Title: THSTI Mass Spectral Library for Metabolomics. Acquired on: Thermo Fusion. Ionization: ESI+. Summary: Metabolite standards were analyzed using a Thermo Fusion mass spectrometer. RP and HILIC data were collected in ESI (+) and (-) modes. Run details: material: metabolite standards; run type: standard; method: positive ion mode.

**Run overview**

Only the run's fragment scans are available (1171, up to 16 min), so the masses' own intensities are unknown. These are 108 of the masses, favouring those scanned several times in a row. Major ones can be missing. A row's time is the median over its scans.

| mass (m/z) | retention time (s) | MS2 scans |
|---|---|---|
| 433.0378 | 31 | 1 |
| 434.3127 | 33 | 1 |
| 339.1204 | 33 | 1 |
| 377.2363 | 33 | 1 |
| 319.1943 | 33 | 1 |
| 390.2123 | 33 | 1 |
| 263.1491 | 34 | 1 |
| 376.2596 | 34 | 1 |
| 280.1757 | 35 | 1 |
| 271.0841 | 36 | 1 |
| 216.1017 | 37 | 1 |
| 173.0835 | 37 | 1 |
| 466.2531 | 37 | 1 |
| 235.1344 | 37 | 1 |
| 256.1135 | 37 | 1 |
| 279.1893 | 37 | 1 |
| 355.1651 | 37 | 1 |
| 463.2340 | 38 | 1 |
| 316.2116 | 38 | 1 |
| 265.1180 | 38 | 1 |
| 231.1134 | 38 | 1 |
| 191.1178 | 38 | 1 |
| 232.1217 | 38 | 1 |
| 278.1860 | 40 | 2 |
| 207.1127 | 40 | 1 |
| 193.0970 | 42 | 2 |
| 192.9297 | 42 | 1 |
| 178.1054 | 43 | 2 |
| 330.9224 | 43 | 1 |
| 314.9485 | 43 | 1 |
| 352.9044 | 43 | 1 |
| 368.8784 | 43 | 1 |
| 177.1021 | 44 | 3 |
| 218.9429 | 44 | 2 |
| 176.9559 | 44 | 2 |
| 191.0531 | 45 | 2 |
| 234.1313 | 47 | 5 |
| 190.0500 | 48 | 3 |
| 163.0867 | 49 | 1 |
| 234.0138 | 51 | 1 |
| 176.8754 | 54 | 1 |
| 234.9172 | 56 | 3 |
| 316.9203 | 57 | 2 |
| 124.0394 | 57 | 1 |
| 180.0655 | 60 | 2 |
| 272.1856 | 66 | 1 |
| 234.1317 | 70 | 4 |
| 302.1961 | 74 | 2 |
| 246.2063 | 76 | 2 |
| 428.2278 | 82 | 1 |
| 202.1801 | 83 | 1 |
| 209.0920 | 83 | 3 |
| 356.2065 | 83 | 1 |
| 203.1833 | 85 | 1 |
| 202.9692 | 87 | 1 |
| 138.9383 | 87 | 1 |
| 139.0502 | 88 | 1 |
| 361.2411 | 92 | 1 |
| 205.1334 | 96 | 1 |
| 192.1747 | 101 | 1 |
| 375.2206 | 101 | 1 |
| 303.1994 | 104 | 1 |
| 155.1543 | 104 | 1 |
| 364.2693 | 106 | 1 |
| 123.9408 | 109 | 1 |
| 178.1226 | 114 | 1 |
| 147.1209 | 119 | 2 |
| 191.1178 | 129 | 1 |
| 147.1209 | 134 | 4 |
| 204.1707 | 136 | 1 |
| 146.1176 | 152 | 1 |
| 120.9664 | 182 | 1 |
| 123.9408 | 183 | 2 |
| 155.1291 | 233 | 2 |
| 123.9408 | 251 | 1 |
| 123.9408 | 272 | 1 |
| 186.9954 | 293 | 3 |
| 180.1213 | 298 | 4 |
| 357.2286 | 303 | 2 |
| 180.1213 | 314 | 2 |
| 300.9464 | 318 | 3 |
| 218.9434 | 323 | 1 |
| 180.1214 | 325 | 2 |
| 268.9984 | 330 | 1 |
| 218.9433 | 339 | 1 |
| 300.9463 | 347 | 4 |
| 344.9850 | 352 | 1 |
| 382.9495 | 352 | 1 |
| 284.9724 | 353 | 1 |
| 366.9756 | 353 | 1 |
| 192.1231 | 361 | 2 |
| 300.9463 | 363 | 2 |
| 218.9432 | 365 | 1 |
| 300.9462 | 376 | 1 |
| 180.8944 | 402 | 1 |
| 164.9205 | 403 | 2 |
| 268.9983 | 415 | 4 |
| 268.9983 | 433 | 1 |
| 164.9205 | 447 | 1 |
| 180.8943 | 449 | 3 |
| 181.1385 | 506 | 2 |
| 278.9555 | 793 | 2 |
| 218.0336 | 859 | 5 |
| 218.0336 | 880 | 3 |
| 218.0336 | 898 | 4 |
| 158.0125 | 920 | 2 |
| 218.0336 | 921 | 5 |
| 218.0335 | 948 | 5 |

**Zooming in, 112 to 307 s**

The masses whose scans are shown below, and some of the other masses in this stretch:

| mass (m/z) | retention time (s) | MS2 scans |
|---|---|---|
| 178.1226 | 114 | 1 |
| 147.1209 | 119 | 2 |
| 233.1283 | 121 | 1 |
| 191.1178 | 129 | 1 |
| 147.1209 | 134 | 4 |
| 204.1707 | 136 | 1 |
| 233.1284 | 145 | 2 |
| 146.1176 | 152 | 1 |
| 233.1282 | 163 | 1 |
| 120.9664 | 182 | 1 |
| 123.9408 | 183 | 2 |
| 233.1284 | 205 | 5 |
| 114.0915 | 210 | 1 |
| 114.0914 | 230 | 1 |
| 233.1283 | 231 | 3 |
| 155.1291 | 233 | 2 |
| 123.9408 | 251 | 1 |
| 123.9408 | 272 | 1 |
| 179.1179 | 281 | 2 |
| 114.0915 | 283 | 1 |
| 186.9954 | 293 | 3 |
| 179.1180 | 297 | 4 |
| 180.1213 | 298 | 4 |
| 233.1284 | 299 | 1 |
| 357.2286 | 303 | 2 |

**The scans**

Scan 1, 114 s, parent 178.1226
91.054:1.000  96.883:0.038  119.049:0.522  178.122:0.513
Composition C11H16NO+; not identified further. Confidence 0.99.
Fragment ions: 91.054: C7H7+ (loss of C4H9NO); 119.049: C8H7O+ (loss of C3H9N); 178.122: C11H16NO+ (precursor)

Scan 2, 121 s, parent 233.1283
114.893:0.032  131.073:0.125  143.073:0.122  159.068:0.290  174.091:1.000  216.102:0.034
Level 2: Melatonin | C13H16N2O2 | [M+H]+ | COc1ccc2[nH]cc(CCNC(C)=O)c2c1 Ambiguous: Aminoglutethimide (CCC1(c2ccc(N)cc2)CCC(=O)NC1=O) fits too. Class: Organoheterocyclic compounds > Indoles and derivatives.
Fragment ions: 131.073: C9H9N+•; 143.073: C10H9N+•; 159.068: C10H9NO+•; 174.091: C11H12NO+ (loss of C2H5NO); 216.102: C13H14NO2+ (loss of NH3)

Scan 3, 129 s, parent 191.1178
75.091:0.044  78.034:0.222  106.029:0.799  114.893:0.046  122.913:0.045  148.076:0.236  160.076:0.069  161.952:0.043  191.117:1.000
C11H15N2O+; most likely C11H14N2O as [M+H]+. No structure assigned. Confidence 0.94.
Structure candidates for C11H14N2O [M+H]+, most likely first: 0.33 (1-methylpyrrolidin-3-yl)-pyridin-3-ylmethanone, CN1CCC(C(=O)c2cccnc2)C1; 0.67 not listed
Fragment ions: 75.091: C3H11N2+; 78.034: C5H4N+; 106.029: C6H4NO+ (loss of C5H11N); 148.076: C9H10NO+ (loss of C2H5N); 160.076: C10H10NO+ (loss of CH5N); 191.117: C11H15N2O+ (precursor)

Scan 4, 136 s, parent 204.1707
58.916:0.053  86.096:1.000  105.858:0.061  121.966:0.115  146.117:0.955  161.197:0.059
Best ion formula, uncertain: C9H22N3O2+. Confidence 0.80.
Fragment ions: 86.096: C5H12N+; 146.117: C7H16NO2+ (loss of C2H6N2)

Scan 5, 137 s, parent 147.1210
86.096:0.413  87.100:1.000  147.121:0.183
Composition C7H16NO2+; not identified further. What was isolated is the M+1 isotope of that ion.

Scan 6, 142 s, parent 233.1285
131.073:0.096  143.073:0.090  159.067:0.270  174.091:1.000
Likely Melatonin, COc1ccc2[nH]cc(CCNC(C)=O)c2c1 (C13H16N2O2, [M+H]+). Confidence 0.72. Likely class: Indoles and derivatives.
Structure candidates for C13H16N2O2 [M+H]+, most likely first: 0.72 Melatonin, COc1ccc2[nH]cc(CCNC(C)=O)c2c1; 0.28 not listed
Fragment ions: 159.067: C10H9NO+•; 174.091: C11H12NO+ (loss of C2H5NO)

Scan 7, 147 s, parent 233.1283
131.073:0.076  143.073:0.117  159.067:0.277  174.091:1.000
Neutral formula C13H16N2O2 ([M+H]+); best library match Melatonin, SMILES c12cc(OC)ccc1[nH]cc2CCNC(C)=O. Compound class: Organoheterocyclic compounds / Indoles and derivatives.
Fragment ions: 143.073: C10H9N+•; 159.067: C10H9NO+•; 174.091: C11H12NO+ (loss of C2H5NO)

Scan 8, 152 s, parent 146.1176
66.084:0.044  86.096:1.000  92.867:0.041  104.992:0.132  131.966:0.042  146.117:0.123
Composition C7H16NO2+; not identified further. Confidence 0.99. Likely class: Carboxylic acids and derivatives.
Fragment ions: 86.096: C5H12N+ (loss of C2H4O2); 146.117: C7H16NO2+ (precursor)

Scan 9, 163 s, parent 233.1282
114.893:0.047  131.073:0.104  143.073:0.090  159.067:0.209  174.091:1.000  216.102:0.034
Neutral formula C13H16N2O2 ([M+H]+); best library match Melatonin, SMILES COc1ccc2[nH]cc(CCNC(C)=O)c2c1. Ambiguous: Aminoglutethimide (CCC1(c2ccc(N)cc2)CCC(=O)NC1=O) fits too. Compound class: Organoheterocyclic compounds > Indoles and derivatives.
Fragment ions: 131.073: C9H9N+•; 159.067: C10H9NO+•; 174.091: C11H12NO+ (loss of C2H5NO); 216.102: C13H14NO2+ (loss of NH3)

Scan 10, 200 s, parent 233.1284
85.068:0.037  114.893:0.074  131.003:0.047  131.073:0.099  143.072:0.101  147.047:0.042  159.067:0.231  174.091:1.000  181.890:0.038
Likely Melatonin, COc1ccc2[nH]cc(CCNC(C)=O)c2c1 (C13H16N2O2, [M+H]+). Confidence 0.71. Likely class: Indoles and derivatives.
Structure candidates for C13H16N2O2 [M+H]+, most likely first: 0.71 Melatonin, COc1ccc2[nH]cc(CCNC(C)=O)c2c1; 0.29 not listed
Fragment ions: 143.072: C10H9N+•; 159.067: C10H9NO+•; 174.091: C11H12NO+ (loss of C2H5NO)

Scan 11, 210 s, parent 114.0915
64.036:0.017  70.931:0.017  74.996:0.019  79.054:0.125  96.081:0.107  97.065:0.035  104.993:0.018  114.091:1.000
Composition C6H12NO+; not identified further. Confidence 1.00.
Fragment ions: 79.054: C6H7+ (loss of H2O + NH3); 96.081: C6H10N+ (loss of H2O); 97.065: C6H9O+ (loss of NH3); 114.091: C6H12NO+ (precursor)

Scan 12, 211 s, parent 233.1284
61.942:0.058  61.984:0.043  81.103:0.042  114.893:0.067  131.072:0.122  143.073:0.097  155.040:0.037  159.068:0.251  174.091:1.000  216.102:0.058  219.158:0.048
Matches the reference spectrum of Melatonin. Formula C13H16N2O2, ion [M+H]+, structure COc1ccc2[nH]cc(CCNC(C)=O)c2c1. The isomer Aminoglutethimide (CCC1(c2ccc(N)cc2)CCC(=O)NC1=O) fits about as well. Class: Indoles and derivatives.
Fragment ions: 131.072: C9H9N+•; 159.068: C10H9NO+•; 174.091: C11H12NO+ (loss of C2H5NO); 216.102: C13H14NO2+ (loss of NH3)

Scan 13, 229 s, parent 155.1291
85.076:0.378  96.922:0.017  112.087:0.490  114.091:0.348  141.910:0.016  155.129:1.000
Composition C7H15N4+; not identified further. Confidence 0.99.
Structure candidates for C7H14N4 [M+H]+, most likely first: 0.10 1,3,6,8-tetrazatricyclo[4.3.1.13,8]undecane, C1CN2CN3CN1CN(C2)C3; 0.09 2-methyl-1,3,5,7-tetrazatricyclo[3.3.1.13,7]decane, CC1N2CN3CN(C2)CN1C3; 0.81 not listed
Fragment ions: 85.076: C4H9N2+ (loss of C3H6N2); 112.087: C5H10N3+ (loss of C2H5N); 155.129: C7H15N4+ (precursor)

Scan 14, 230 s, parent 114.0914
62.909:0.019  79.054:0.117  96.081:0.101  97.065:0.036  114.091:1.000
C6H12NO+; most likely C6H11NO as [M+H]+. No structure assigned. Confidence 0.95.
Structure candidates for C6H11NO [M+H]+, most likely first: 0.48 Caprolactam, OC1=NCCCCC1; 0.18 Cyclohexanone oxime, ON=C1CCCCC1; 0.34 not listed
Fragment ions: 79.054: C6H7+ (loss of H2O + NH3); 96.081: C6H10N+ (loss of H2O); 97.065: C6H9O+ (loss of NH3); 114.091: C6H12NO+ (precursor)

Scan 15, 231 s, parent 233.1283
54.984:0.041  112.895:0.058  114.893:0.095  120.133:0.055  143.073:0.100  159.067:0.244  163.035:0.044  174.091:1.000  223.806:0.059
Likely Melatonin, COc1ccc2[nH]cc(CCNC(C)=O)c2c1 (C13H16N2O2, [M+H]+). Confidence 0.70. Likely class: Indoles and derivatives.
Structure candidates for C13H16N2O2 [M+H]+, most likely first: 0.70 Melatonin, COc1ccc2[nH]cc(CCNC(C)=O)c2c1; 0.30 not listed
Fragment ions: 159.067: C10H9NO+•; 174.091: C11H12NO+ (loss of C2H5NO)

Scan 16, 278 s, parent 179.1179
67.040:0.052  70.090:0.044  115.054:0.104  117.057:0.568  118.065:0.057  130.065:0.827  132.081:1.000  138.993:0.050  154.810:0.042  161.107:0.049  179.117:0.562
Composition C10H15N2O+; not identified further. Confidence 1.00. Likely class: Pyridines and derivatives.
Fragment ions: 115.054: C9H7+; 117.057: C8H7N+•; 118.065: C8H8N+ (loss of C2H7NO); 130.065: C9H8N+; 132.081: C9H10N+ (loss of CH5NO); 161.107: C10H13N2+ (loss of H2O); 179.117: C10H15N2O+ (precursor)

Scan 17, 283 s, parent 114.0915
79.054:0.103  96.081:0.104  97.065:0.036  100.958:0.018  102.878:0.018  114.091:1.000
Composition C6H12NO+; not identified further. Confidence 1.00.
Fragment ions: 79.054: C6H7+ (loss of H2O + NH3); 96.081: C6H10N+ (loss of H2O); 97.065: C6H9O+ (loss of NH3); 114.091: C6H12NO+ (precursor)

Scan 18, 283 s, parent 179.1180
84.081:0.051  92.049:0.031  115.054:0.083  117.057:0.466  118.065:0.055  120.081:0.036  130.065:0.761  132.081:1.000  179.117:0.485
Composition C10H15N2O+; not identified further. Confidence 1.00. Likely class: Pyridines and derivatives.
Fragment ions: 84.081: C5H10N+ (loss of C5H5NO); 115.054: C9H7+; 117.057: C8H7N+•; 118.065: C8H8N+ (loss of C2H7NO); 130.065: C9H8N+; 132.081: C9H10N+ (loss of CH5NO); 179.117: C10H15N2O+ (precursor)

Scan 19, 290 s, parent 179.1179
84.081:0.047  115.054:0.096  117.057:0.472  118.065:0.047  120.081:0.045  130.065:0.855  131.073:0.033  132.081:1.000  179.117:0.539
Composition C10H15N2O+; not identified further. Confidence 1.00. Likely class: Pyridines and derivatives.
Fragment ions: 84.081: C5H10N+ (loss of C5H5NO); 115.054: C9H7+; 117.057: C8H7N+•; 118.065: C8H8N+ (loss of C2H7NO); 120.081: C8H10N+ (loss of C2H5NO); 130.065: C9H8N+; 132.081: C9H10N+ (loss of CH5NO); 179.117: C10H15N2O+ (precursor)

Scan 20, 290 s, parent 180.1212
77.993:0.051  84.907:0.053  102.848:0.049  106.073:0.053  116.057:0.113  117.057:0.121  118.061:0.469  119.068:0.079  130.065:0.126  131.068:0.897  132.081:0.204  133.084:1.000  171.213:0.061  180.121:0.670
Composition C10H15N2O+; not identified further. What was isolated is the M+1 isotope of that ion.

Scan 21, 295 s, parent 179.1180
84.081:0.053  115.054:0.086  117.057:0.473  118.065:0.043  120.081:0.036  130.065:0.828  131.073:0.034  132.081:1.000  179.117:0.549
Composition C10H15N2O+; not identified further. Confidence 1.00. Likely class: Pyridines and derivatives.
Fragment ions: 84.081: C5H10N+ (loss of C5H5NO); 115.054: C9H7+; 117.057: C8H7N+•; 118.065: C8H8N+ (loss of C2H7NO); 130.065: C9H8N+; 132.081: C9H10N+ (loss of CH5NO); 179.117: C10H15N2O+ (precursor)

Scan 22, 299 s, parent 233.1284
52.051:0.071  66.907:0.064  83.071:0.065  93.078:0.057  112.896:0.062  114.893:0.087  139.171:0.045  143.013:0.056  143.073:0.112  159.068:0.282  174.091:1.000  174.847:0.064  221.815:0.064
Best ion formula, uncertain: C13H17N2O2+. The call may need more than this one scan. Confidence 0.84.
Structure candidates for C13H16N2O2 [M+H]+, most likely first: 0.52 Melatonin, COc1ccc2[nH]cc(CCNC(C)=O)c2c1; 0.48 not listed
Fragment ions: 143.073: C10H9N+•; 159.068: C10H9NO+•; 174.091: C11H12NO+ (loss of C2H5NO)

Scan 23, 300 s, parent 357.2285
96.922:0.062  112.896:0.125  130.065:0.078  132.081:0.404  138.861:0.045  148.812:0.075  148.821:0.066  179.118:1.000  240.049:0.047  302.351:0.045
Likely Nicotine-N-oxide, C[N+]1([O-])CCCC1c1cccnc1 (C10H14N2O, [2M+H]+). Confidence 0.78. Likely class: Pyridines and derivatives. This ion alone may not settle the call.
Fragment ions: 130.065: C9H8N+; 132.081: C9H10N+; 179.118: C10H15N2O+

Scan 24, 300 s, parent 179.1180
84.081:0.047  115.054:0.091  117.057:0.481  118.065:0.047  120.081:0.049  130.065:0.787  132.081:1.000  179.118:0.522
Composition C10H15N2O+; not identified further. Confidence 1.00. Likely class: Pyridines and derivatives.
Fragment ions: 84.081: C5H10N+ (loss of C5H5NO); 115.054: C9H7+; 117.057: C8H7N+•; 118.065: C8H8N+ (loss of C2H7NO); 120.081: C8H10N+ (loss of C2H5NO); 130.065: C9H8N+; 132.081: C9H10N+ (loss of CH5NO); 179.118: C10H15N2O+ (precursor)

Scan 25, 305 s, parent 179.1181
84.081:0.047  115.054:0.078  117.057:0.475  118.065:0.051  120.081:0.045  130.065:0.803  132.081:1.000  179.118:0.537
Composition C10H15N2O+; not identified further. Confidence 1.00. Likely class: Pyridines and derivatives.
Fragment ions: 84.081: C5H10N+ (loss of C5H5NO); 115.054: C9H7+; 117.057: C8H7N+•; 118.065: C8H8N+ (loss of C2H7NO); 120.081: C8H10N+ (loss of C2H5NO); 130.065: C9H8N+; 132.081: C9H10N+ (loss of CH5NO); 179.118: C10H15N2O+ (precursor)

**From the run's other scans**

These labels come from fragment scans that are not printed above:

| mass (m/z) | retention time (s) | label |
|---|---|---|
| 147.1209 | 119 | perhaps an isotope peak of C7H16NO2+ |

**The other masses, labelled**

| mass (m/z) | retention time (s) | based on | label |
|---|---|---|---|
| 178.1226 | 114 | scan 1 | C11H16NO+ |
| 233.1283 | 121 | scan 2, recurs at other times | putatively Melatonin or an isomer, C13H16N2O2 [M+H]+ (perhaps background, or a peak's tail) |
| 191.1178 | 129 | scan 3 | probably C11H14N2O [M+H]+ |
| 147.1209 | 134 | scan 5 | perhaps an isotope peak of C7H16NO2+ |
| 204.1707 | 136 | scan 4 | tentatively C9H22N3O2+ |
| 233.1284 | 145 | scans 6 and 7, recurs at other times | likely Melatonin, C13H16N2O2 [M+H]+ (perhaps background, or a peak's tail) |
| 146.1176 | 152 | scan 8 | C7H16NO2+ |
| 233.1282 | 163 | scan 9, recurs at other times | putatively Melatonin or an isomer, C13H16N2O2 [M+H]+ (perhaps background, or a peak's tail) |
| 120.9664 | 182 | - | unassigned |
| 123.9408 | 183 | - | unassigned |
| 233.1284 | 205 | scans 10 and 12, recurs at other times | likely Melatonin, C13H16N2O2 [M+H]+ (perhaps background, or a peak's tail) |
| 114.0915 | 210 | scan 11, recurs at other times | C6H12NO+ (perhaps background, or a peak's tail) |
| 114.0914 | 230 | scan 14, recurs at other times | probably C6H11NO [M+H]+ (perhaps background, or a peak's tail) |
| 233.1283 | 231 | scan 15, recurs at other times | likely Melatonin, C13H16N2O2 [M+H]+ (perhaps background, or a peak's tail) |
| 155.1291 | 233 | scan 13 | C7H15N4+ |
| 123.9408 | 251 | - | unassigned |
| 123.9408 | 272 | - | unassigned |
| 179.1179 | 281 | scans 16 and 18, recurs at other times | C10H15N2O+ (perhaps background, or a peak's tail) |
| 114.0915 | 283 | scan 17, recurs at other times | C6H12NO+ (perhaps background, or a peak's tail) |
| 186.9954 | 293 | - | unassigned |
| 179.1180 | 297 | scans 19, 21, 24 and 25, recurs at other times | C10H15N2O+ (perhaps background, or a peak's tail) |
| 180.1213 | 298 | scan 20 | perhaps an isotope peak of C10H15N2O+ |
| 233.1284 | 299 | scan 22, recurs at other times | tentatively C13H17N2O2+ (perhaps background, or a peak's tail) |
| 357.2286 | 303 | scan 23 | likely Nicotine-N-oxide, C10H14N2O [2M+H]+ |